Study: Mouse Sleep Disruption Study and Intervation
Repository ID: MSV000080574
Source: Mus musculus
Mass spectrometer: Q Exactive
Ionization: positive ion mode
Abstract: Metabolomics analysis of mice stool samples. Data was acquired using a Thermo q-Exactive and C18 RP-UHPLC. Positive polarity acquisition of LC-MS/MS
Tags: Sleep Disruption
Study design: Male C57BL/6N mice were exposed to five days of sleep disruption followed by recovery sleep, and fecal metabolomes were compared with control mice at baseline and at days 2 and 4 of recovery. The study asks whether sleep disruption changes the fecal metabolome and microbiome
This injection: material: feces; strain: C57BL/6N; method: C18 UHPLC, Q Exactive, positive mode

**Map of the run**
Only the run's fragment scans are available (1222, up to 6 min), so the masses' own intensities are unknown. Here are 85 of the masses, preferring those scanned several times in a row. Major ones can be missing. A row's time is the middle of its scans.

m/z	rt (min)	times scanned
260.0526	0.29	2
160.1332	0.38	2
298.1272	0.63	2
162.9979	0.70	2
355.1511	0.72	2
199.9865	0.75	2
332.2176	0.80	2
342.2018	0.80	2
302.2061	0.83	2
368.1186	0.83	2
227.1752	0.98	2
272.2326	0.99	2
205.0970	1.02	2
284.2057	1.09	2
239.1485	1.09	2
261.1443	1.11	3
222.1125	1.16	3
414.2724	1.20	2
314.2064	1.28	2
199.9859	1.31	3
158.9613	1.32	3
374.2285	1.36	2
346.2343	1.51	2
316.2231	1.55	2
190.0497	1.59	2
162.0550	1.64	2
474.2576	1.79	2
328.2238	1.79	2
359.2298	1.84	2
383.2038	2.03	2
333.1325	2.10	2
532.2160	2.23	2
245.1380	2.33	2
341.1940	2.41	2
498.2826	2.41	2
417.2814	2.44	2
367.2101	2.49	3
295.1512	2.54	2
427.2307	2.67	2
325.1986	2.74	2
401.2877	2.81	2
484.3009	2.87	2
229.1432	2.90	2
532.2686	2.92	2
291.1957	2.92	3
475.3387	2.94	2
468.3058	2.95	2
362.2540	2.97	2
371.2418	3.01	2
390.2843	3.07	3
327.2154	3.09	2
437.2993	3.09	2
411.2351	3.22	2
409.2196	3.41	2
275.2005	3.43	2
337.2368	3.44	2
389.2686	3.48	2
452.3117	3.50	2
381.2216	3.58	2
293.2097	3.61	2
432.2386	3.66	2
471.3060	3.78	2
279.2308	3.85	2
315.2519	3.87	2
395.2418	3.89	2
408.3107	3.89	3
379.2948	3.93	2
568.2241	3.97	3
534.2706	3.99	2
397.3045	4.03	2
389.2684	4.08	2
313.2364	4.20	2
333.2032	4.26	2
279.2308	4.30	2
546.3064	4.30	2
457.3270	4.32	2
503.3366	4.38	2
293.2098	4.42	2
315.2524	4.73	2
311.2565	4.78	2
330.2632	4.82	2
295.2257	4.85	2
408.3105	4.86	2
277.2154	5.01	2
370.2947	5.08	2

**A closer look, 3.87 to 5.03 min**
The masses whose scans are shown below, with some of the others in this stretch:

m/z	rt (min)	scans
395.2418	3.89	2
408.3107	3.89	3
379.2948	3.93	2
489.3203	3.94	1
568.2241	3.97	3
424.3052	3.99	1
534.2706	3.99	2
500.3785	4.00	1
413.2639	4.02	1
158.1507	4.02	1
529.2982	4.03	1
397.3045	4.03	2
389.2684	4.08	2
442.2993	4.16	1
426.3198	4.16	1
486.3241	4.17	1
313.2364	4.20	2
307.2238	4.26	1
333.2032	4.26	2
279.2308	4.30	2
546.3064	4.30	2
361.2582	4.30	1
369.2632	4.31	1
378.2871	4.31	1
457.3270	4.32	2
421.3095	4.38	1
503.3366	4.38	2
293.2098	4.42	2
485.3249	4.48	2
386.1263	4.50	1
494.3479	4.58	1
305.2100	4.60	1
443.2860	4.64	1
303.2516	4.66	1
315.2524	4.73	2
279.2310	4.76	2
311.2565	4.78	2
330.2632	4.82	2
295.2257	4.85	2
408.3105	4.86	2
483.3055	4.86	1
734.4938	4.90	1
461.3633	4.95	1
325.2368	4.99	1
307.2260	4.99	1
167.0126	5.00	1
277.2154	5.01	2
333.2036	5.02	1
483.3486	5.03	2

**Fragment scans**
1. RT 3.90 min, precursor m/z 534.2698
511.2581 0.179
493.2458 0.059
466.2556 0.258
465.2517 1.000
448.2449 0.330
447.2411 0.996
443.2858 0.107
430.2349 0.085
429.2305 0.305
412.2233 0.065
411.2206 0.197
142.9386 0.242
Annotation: No formula scored well. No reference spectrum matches.

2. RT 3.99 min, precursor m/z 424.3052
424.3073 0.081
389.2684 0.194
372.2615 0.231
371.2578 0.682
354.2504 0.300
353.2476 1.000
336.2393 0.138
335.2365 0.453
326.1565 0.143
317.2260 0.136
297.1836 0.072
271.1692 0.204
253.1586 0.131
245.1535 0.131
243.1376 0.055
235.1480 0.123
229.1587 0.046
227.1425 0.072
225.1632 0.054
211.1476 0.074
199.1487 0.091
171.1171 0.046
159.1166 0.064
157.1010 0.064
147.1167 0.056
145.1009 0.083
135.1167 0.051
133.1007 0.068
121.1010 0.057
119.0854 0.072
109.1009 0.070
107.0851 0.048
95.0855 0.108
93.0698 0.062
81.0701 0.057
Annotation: [M+NH4]+ of C24H38O5; best candidate, uncertain: 7-Ketodeoxycholic acid, CC(CCC(=O)O)C1CCC2C3C(=O)CC4CC(O)CCC4(C)C3CC(O)C12C.
Candidates for C24H38O5 [M+NH4]+, with the chance of each: 0.65 7-Ketodeoxycholic acid, CC(CCC(=O)O)C1CCC2C3C(=O)CC4CC(O)CCC4(C)C3CC(O)C12C; 0.35 something else
Fragment ions: 424.3073 = C24H42NO5+ precursor; 389.2684 = C24H37O4+ (loss of H2O + NH3); 371.2578 = C24H35O3+ (loss of 2 H2O + NH3); 353.2476 = C24H33O2+; 335.2365 = C24H31O+; 229.1587 = C16H21O+; 227.1425 = C16H19O+; 225.1632 = C17H21+; 211.1476 = C16H19+; 199.1487 = C15H19+; 171.1171 = C13H15+; 159.1166 = C12H15+; 157.1010 = C12H13+; 147.1167 = C11H15+; 145.1009 = C11H13+; 135.1167 = C10H15+; 133.1007 = C10H13+; 121.1010 = C9H13+; 119.0854 = C9H11+; 109.1009 = C8H13+; 107.0851 = C8H11+; 95.0855 = C7H11+; 93.0698 = C7H9+; 81.0701 = C6H9+

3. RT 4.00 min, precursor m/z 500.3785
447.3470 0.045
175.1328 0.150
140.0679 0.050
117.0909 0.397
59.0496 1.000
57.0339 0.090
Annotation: Likely PPG (8), CC(O)COC(C)COC(C)COC(C)COC(C)COC(C)COC(C)COC(C)CO (C24H50O9, [M+NH4]+).
Candidates for C24H50O9 [M+NH4]+, with the chance of each: 0.71 PPG (8), CC(O)COC(C)COC(C)COC(C)COC(C)COC(C)COC(C)COC(C)CO; 0.06 CC(O)COC(C)COC(C)COC(C)COCC(C)OCC(C)OCC(C)OCC(C)O; 0.23 something else
Fragment ions: 175.1328 = C9H19O3+; 117.0909 = C6H13O2+; 59.0496 = C3H7O+; 57.0339 = C3H5O+

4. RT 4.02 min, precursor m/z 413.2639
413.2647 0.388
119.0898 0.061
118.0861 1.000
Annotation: Best ion formula, uncertain: C24H38NaO4+. A better scan would help confirm this. Much of the strong signal is not assigned to this ion.

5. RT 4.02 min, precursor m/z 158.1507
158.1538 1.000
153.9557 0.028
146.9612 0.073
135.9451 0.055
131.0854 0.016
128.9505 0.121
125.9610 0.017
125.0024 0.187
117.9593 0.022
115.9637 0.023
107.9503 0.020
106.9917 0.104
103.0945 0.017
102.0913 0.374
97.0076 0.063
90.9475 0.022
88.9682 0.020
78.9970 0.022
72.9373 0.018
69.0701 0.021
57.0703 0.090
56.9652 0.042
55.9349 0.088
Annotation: No formula scored well. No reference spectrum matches.

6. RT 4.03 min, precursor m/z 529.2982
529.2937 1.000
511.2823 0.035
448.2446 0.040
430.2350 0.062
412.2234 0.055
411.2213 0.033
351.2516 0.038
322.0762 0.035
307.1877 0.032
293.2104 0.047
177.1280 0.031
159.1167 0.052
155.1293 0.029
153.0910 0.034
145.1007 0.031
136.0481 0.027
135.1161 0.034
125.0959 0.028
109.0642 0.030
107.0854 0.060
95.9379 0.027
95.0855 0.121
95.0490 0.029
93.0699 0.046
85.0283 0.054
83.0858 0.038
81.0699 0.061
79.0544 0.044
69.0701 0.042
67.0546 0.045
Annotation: By mass alone: 159.1167 C12H15+, 145.1007 C11H13+, 107.0854 C8H11+, 95.0855 C7H11+, 93.0699 C7H9+, 85.0283 C4H5O2+, 83.0858 C6H11+, 81.0699 C6H9+, 79.0544 C6H7+, 69.0701 C5H9+, 67.0546 C5H7+. Formula candidates: C27H45O10+, score 0.26. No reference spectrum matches.

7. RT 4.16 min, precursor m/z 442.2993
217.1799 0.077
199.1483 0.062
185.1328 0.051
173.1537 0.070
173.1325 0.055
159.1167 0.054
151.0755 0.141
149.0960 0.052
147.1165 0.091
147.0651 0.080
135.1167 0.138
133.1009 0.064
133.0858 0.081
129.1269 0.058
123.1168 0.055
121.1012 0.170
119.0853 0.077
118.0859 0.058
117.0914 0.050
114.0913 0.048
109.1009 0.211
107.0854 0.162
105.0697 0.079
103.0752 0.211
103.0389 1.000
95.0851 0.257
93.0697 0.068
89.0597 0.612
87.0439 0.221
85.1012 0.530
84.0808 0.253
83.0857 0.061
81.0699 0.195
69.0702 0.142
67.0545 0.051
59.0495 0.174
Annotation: By mass alone: 173.1325 C13H17+, 159.1167 C12H15+, 147.1165 C11H15+, 135.1167 C10H15+, 133.1009 C10H13+, 123.1168 C9H15+, 121.1012 C9H13+, 119.0853 C9H11+, 118.0859 C5H12NO2+, 109.1009 C8H13+, 107.0854 C8H11+, 105.0697 C8H9+, 103.0389 C4H7O3+, 95.0851 C7H11+, 93.0697 C7H9+, 89.0597 C4H9O2+, 87.0439 C4H7O2+, 85.1012 C6H13+, 84.0808 C5H10N+, 83.0857 C6H11+, 81.0699 C6H9+, 69.0702 C5H9+, 67.0545 C5H7+, 59.0495 C3H7O+. Often a marker: 89.0597 (polyethylene glycol unit), 84.0808 (lysine or pipecolate immonium); isomers are possible. Formula candidates: C20H44NO9+, score 0.49. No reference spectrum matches.

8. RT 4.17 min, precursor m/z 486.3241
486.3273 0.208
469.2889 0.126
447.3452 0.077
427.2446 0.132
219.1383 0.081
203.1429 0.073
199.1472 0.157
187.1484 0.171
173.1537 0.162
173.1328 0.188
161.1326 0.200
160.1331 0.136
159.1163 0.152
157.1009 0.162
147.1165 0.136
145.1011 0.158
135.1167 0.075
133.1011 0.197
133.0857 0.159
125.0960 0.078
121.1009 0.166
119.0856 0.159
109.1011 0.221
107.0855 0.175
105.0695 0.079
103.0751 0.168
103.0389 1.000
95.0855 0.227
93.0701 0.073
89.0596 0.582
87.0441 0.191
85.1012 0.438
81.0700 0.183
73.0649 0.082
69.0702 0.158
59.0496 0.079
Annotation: By mass alone: 173.1328 C13H17+, 161.1326 C12H17+, 159.1163 C12H15+, 157.1009 C12H13+, 147.1165 C11H15+, 145.1011 C11H13+, 135.1167 C10H15+, 133.1011 C10H13+, 121.1009 C9H13+, 119.0856 C9H11+, 109.1011 C8H13+, 107.0855 C8H11+, 105.0695 C8H9+, 103.0389 C4H7O3+, 95.0855 C7H11+, 93.0701 C7H9+, 89.0596 C4H9O2+, 87.0441 C4H7O2+, 85.1012 C6H13+, 81.0700 C6H9+, 69.0702 C5H9+, 59.0496 C3H7O+. Often a marker: 89.0596 (polyethylene glycol unit); isomers are possible. No formula scored well. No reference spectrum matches.

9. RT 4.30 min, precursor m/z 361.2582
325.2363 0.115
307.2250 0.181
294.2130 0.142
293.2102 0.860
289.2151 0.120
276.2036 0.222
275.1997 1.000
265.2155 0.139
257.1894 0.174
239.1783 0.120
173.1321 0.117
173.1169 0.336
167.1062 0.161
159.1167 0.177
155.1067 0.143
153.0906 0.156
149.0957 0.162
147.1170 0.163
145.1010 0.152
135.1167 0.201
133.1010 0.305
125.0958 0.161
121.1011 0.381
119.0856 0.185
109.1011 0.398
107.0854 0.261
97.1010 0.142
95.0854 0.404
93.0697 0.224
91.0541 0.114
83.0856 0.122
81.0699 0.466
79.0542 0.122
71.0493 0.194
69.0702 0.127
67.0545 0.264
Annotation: Tentatively the lipid FA 18:1;O4 methyl ester (C19H36O6, [M+H]+).
Fragment ions: 325.2363 = C19H33O4+ (loss of 2 H2O); 307.2250 = C19H31O3+ (loss of 3 H2O); 293.2102 = C18H29O3+; 289.2151 = C19H29O2+; 275.1997 = C18H27O2+; 265.2155 = C17H29O2+; 257.1894 = C18H25O+; 173.1321 = C13H17+; 173.1169 = C9H17O3+; 167.1062 = C10H15O2+; 159.1167 = C12H15+; 155.1067 = C9H15O2+; 153.0906 = C9H13O2+; 149.0957 = C10H13O+; 147.1170 = C11H15+; 145.1010 = C11H13+; 135.1167 = C10H15+; 133.1010 = C10H13+; 125.0958 = C8H13O+; 121.1011 = C9H13+; 119.0856 = C9H11+; 109.1011 = C8H13+; 107.0854 = C8H11+; 97.1010 = C7H13+; 95.0854 = C7H11+; 93.0697 = C7H9+; 91.0541 = C7H7+; 83.0856 = C6H11+; 81.0699 = C6H9+; 79.0542 = C6H7+; 71.0493 = C4H7O+; 69.0702 = C5H9+; 67.0545 = C5H7+

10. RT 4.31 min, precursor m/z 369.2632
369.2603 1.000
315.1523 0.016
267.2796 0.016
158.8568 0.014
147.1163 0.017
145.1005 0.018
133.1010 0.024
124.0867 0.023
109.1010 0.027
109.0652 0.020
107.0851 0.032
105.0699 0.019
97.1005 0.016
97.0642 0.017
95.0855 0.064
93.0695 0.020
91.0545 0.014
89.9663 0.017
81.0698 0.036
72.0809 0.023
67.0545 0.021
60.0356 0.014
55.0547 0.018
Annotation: Best ion formula, uncertain: C21H37O5+.
Candidates for C21H36O5 [M+H]+, with the chance of each: 0.26 Beta-Cortol, CC12CCC(O)CC1CCC1C2C(O)CC2(C)C1CCC2(O)C(O)CO; 0.74 something else
Fragment ions: 369.2603 = C21H37O5+ precursor; 147.1163 = C11H15+; 145.1005 = C11H13+; 133.1010 = C10H13+; 109.1010 = C8H13+; 109.0652 = C7H9O+; 107.0851 = C8H11+; 105.0699 = C8H9+; 97.1005 = C7H13+; 97.0642 = C6H9O+; 95.0855 = C7H11+; 93.0695 = C7H9+; 91.0545 = C7H7+; 81.0698 = C6H9+; 67.0545 = C5H7+; 55.0547 = C4H7+

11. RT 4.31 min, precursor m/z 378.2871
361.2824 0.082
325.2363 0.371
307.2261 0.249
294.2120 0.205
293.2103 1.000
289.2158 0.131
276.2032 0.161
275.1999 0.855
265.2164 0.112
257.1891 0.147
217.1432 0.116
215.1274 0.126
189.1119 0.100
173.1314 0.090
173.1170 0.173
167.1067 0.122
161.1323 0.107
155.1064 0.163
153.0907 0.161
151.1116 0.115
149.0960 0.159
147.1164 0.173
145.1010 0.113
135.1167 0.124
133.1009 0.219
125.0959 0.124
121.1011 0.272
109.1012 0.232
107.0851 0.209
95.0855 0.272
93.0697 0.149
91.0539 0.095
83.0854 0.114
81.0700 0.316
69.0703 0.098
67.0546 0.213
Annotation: Appears at about the same time as scan 9, and together they fit one molecule, C19H36O6, as [M+H]+ there and [M+NH4]+ here. The ion is then C19H40NO6+.
Fragment ions: 325.2363 = C19H33O4+ (loss of 2 H2O + NH3); 307.2261 = C19H31O3+; 293.2103 = C18H29O3+; 289.2158 = C19H29O2+; 275.1999 = C18H27O2+; 265.2164 = C17H29O2+; 217.1432 = C11H21O4+; 189.1119 = C9H17O4+; 173.1314 = C13H17+; 173.1170 = C9H17O3+; 167.1067 = C10H15O2+; 161.1323 = C12H17+; 155.1064 = C9H15O2+; 153.0907 = C9H13O2+; 151.1116 = C10H15O+; 149.0960 = C10H13O+; 147.1164 = C11H15+; 145.1010 = C11H13+; 135.1167 = C10H15+; 133.1009 = C10H13+; 125.0959 = C8H13O+; 121.1011 = C9H13+; 109.1012 = C8H13+; 107.0851 = C8H11+; 95.0855 = C7H11+; 93.0697 = C7H9+; 91.0539 = C7H7+; 83.0854 = C6H11+; 81.0700 = C6H9+; 69.0703 = C5H9+; 67.0546 = C5H7+

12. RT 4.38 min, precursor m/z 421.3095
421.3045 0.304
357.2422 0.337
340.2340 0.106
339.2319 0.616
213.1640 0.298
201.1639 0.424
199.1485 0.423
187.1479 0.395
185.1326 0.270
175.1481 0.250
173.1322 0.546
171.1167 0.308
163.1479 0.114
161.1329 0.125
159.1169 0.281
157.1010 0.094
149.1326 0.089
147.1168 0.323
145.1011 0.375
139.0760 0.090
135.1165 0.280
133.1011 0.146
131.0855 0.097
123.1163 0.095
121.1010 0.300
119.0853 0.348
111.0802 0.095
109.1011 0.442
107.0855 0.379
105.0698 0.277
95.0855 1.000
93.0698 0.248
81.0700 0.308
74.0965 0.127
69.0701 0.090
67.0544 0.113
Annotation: Composition C29H41O2+; not identified further.
Fragment ions: 339.2319 = C23H31O2+ (loss of C6H10); 213.1640 = C16H21+; 201.1639 = C15H21+; 199.1485 = C15H19+; 187.1479 = C14H19+; 185.1326 = C14H17+; 175.1481 = C13H19+; 173.1322 = C13H17+; 171.1167 = C13H15+; 163.1479 = C12H19+; 161.1329 = C12H17+; 159.1169 = C12H15+; 157.1010 = C12H13+; 149.1326 = C11H17+; 147.1168 = C11H15+; 145.1011 = C11H13+; 139.0760 = C8H11O2+; 135.1165 = C10H15+; 133.1011 = C10H13+; 131.0855 = C10H11+; 123.1163 = C9H15+; 121.1010 = C9H13+; 119.0853 = C9H11+; 111.0802 = C7H11O+; 109.1011 = C8H13+; 107.0855 = C8H11+; 105.0698 = C8H9+; 95.0855 = C7H11+; 93.0698 = C7H9+; 81.0700 = C6H9+; 69.0701 = C5H9+; 67.0544 = C5H7+

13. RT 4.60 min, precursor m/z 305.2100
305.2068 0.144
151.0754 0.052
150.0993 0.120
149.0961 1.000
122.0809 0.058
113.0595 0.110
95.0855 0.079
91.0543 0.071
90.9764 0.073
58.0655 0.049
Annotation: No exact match. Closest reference: 5'-Carboxy-alpha-chromanol, Cc1c(C)c2c(c(C)c1O)CCC(C)(CCCC(C)C(=O)O)O2 ([M+H]+ 321.2060), shifted by -15.9949 (-O). Ion C19H29O3+, neutral C19H28O3. Probably one oxygen fewer (a deoxy form); the site is not known. The formula is firmer than the structure.
Fragment ions: 149.0961 = C10H13O+; 95.0855 = C7H11+

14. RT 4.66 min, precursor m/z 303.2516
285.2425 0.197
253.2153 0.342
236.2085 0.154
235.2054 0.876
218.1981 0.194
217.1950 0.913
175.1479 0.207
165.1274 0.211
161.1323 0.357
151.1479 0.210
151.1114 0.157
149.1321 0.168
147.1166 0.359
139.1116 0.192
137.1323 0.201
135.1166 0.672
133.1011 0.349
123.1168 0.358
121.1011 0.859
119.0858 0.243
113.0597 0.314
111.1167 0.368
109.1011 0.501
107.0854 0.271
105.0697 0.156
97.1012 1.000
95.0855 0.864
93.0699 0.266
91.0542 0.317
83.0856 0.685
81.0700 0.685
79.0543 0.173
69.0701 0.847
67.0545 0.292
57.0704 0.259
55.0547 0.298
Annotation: Likely formula C17H34O4 ([M+H]+, ion C17H35O4+).
Candidates for C17H34O4 [M+H]+, with the chance of each: 0.28 methyl 10,16-dihydroxyhexadecanoate, COC(=O)CCCCCCCCC(O)CCCCCCO; 0.14 methyl 9,16-dihydroxyhexadecanoate, COC(=O)CCCCCCCC(O)CCCCCCCO; 0.04 methyl 7,16-dihydroxyhexadecanoate, COC(=O)CCCCCC(O)CCCCCCCCCO; 0.03 methyl 8,16-dihydroxyhexadecanoate, COC(=O)CCCCCCC(O)CCCCCCCCO; 0.51 something else
Fragment ions: 285.2425 = C17H33O3+ (loss of H2O); 253.2153 = C16H29O2+; 235.2054 = C16H27O+; 217.1950 = C16H25+; 165.1274 = C11H17O+; 161.1323 = C12H17+; 151.1479 = C11H19+; 151.1114 = C10H15O+; 149.1321 = C11H17+; 147.1166 = C11H15+; 139.1116 = C9H15O+; 137.1323 = C10H17+; 135.1166 = C10H15+; 133.1011 = C10H13+; 123.1168 = C9H15+; 121.1011 = C9H13+; 119.0858 = C9H11+; 113.0597 = C6H9O2+; 111.1167 = C8H15+; 109.1011 = C8H13+; 107.0854 = C8H11+; 105.0697 = C8H9+; 97.1012 = C7H13+; 95.0855 = C7H11+; 93.0699 = C7H9+; 91.0542 = C7H7+; 83.0856 = C6H11+; 81.0700 = C6H9+; 79.0543 = C6H7+; 69.0701 = C5H9+; 67.0545 = C5H7+; 57.0704 = C4H9+; 55.0547 = C4H7+

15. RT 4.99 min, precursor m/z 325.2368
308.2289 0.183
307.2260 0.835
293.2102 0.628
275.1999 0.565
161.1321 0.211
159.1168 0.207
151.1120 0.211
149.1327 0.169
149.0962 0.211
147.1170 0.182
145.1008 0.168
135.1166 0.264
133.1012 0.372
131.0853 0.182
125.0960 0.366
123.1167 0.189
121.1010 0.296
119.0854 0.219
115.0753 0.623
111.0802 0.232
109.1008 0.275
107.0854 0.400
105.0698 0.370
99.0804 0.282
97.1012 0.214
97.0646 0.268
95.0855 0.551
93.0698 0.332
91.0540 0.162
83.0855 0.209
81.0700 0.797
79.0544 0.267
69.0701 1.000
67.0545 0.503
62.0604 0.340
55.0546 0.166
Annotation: Likely formula C19H32O4 ([M+H]+, ion C19H33O4+).
Fragment ions: 307.2260 = C19H31O3+ (loss of H2O); 293.2102 = C18H29O3+ (loss of CH4O); 275.1999 = C18H27O2+; 161.1321 = C12H17+; 159.1168 = C12H15+; 151.1120 = C10H15O+; 149.1327 = C11H17+; 149.0962 = C10H13O+; 147.1170 = C11H15+; 145.1008 = C11H13+; 135.1166 = C10H15+; 133.1012 = C10H13+; 131.0853 = C10H11+; 125.0960 = C8H13O+; 123.1167 = C9H15+; 121.1010 = C9H13+; 119.0854 = C9H11+; 115.0753 = C6H11O2+; 111.0802 = C7H11O+; 109.1008 = C8H13+; 107.0854 = C8H11+; 105.0698 = C8H9+; 99.0804 = C6H11O+; 97.1012 = C7H13+; 97.0646 = C6H9O+; 95.0855 = C7H11+; 93.0698 = C7H9+; 91.0540 = C7H7+; 83.0855 = C6H11+; 81.0700 = C6H9+; 79.0544 = C6H7+; 69.0701 = C5H9+; 67.0545 = C5H7+; 55.0546 = C4H7+

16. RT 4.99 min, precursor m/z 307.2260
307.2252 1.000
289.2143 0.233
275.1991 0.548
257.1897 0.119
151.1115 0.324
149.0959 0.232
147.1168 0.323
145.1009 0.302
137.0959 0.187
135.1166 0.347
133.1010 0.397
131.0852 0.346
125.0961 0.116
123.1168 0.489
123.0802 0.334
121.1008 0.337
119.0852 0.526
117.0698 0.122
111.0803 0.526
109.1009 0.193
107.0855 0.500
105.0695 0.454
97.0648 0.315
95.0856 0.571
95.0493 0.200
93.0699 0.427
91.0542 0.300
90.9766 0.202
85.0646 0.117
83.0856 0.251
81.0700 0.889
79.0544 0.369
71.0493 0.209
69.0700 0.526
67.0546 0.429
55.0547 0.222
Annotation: Elutes with scan 15, and together they fit one molecule, C19H32O4, as [M+H]+ there and [M+H-H2O]+ here. So this ion is probably C19H31O3+.
Fragment ions: 307.2252 = C19H31O3+ precursor; 289.2143 = C19H29O2+ (loss of H2O); 275.1991 = C18H27O2+ (loss of CH4O); 257.1897 = C18H25O+; 151.1115 = C10H15O+; 149.0959 = C10H13O+; 147.1168 = C11H15+; 145.1009 = C11H13+; 137.0959 = C9H13O+; 135.1166 = C10H15+; 133.1010 = C10H13+; 131.0852 = C10H11+; 125.0961 = C8H13O+; 123.1168 = C9H15+; 123.0802 = C8H11O+; 121.1008 = C9H13+; 119.0852 = C9H11+; 117.0698 = C9H9+; 111.0803 = C7H11O+; 109.1009 = C8H13+; 107.0855 = C8H11+; 105.0695 = C8H9+; 97.0648 = C6H9O+; 95.0856 = C7H11+; 95.0493 = C6H7O+; 93.0699 = C7H9+; 91.0542 = C7H7+; 85.0646 = C5H9O+; 83.0856 = C6H11+; 81.0700 = C6H9+; 79.0544 = C6H7+; 71.0493 = C4H7O+; 69.0700 = C5H9+; 67.0546 = C5H7+; 55.0547 = C4H7+

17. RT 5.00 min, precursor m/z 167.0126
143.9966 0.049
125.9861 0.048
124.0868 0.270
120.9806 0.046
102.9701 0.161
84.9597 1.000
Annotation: Probably not a sample metabolite as such: calcium adduct ion, CaC5H7N2O2+.

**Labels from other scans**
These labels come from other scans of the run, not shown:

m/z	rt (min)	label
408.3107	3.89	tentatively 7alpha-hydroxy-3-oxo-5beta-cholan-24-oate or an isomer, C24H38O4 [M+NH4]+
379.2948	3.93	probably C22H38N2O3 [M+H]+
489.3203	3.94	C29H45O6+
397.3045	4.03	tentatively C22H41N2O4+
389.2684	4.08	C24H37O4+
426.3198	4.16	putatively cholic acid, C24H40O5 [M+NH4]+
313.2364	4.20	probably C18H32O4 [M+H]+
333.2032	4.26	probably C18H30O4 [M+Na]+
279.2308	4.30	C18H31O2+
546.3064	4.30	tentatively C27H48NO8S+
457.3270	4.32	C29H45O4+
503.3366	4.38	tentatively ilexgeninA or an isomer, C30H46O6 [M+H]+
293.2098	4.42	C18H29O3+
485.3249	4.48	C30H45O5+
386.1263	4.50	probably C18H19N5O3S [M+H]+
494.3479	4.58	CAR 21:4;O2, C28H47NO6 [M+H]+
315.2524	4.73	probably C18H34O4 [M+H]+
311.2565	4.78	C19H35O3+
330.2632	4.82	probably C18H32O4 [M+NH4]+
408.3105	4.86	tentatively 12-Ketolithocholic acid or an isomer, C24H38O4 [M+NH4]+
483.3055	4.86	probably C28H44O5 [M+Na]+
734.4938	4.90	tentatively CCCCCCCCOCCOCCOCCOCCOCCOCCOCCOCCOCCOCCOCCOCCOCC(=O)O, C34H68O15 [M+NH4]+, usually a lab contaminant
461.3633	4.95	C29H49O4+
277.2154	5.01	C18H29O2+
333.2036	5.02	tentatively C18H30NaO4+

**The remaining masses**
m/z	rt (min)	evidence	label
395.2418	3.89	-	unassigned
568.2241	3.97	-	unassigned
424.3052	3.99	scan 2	tentatively 7-Ketodeoxycholic acid, C24H38O5 [M+NH4]+
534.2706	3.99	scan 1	unassigned
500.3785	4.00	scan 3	likely PPG (8), C24H50O9 [M+NH4]+, usually a lab contaminant
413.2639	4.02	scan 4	tentatively C24H38NaO4+ (the spectrum may be mixed)
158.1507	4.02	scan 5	unassigned
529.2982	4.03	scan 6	unassigned
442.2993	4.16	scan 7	unassigned
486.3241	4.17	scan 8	unassigned
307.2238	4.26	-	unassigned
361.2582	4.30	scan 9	tentatively FA 18:1;O4 methyl ester, C19H36O6 [M+H]+
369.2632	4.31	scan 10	tentatively C21H37O5+
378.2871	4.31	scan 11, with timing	probably [M+NH4]+ of the molecule that gives 361.2582 (tentatively FA 18:1;O4 methyl ester)
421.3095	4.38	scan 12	C29H41O2+
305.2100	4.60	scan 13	probably C19H28O3 [M+H]+
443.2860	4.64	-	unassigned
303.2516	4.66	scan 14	probably C17H34O4 [M+H]+
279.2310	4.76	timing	probably [M+H-2H2O]+ of the molecule that gives 315.2524 (C18H34O4)
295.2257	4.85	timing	probably [M+H-H2O]+ of the molecule that gives 330.2632 (C18H32O4)
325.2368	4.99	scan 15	probably C19H32O4 [M+H]+
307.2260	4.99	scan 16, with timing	probably [M+H-H2O]+ of the molecule that gives 325.2368 (C19H32O4)
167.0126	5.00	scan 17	probably a calcium adduct ion
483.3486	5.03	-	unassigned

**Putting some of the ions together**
- At 4.30 min, 2 masses probably come from one molecule, tentatively FA 18:1;O4 methyl ester (C19H36O6): 361.2582 [M+H]+ and 378.2871 [M+NH4]+.
- At 4.73 min, 2 masses probably come from one molecule, C18H34O4: 315.2524 [M+H]+ and 279.2310 [M+H-2H2O]+.
- At 4.82 min, 2 masses probably come from one molecule, C18H32O4: 330.2632 [M+NH4]+ and 295.2257 [M+H-H2O]+.
- At 4.99 min, 2 masses probably come from one molecule, C19H32O4: 325.2368 [M+H]+ and 307.2260 [M+H-H2O]+.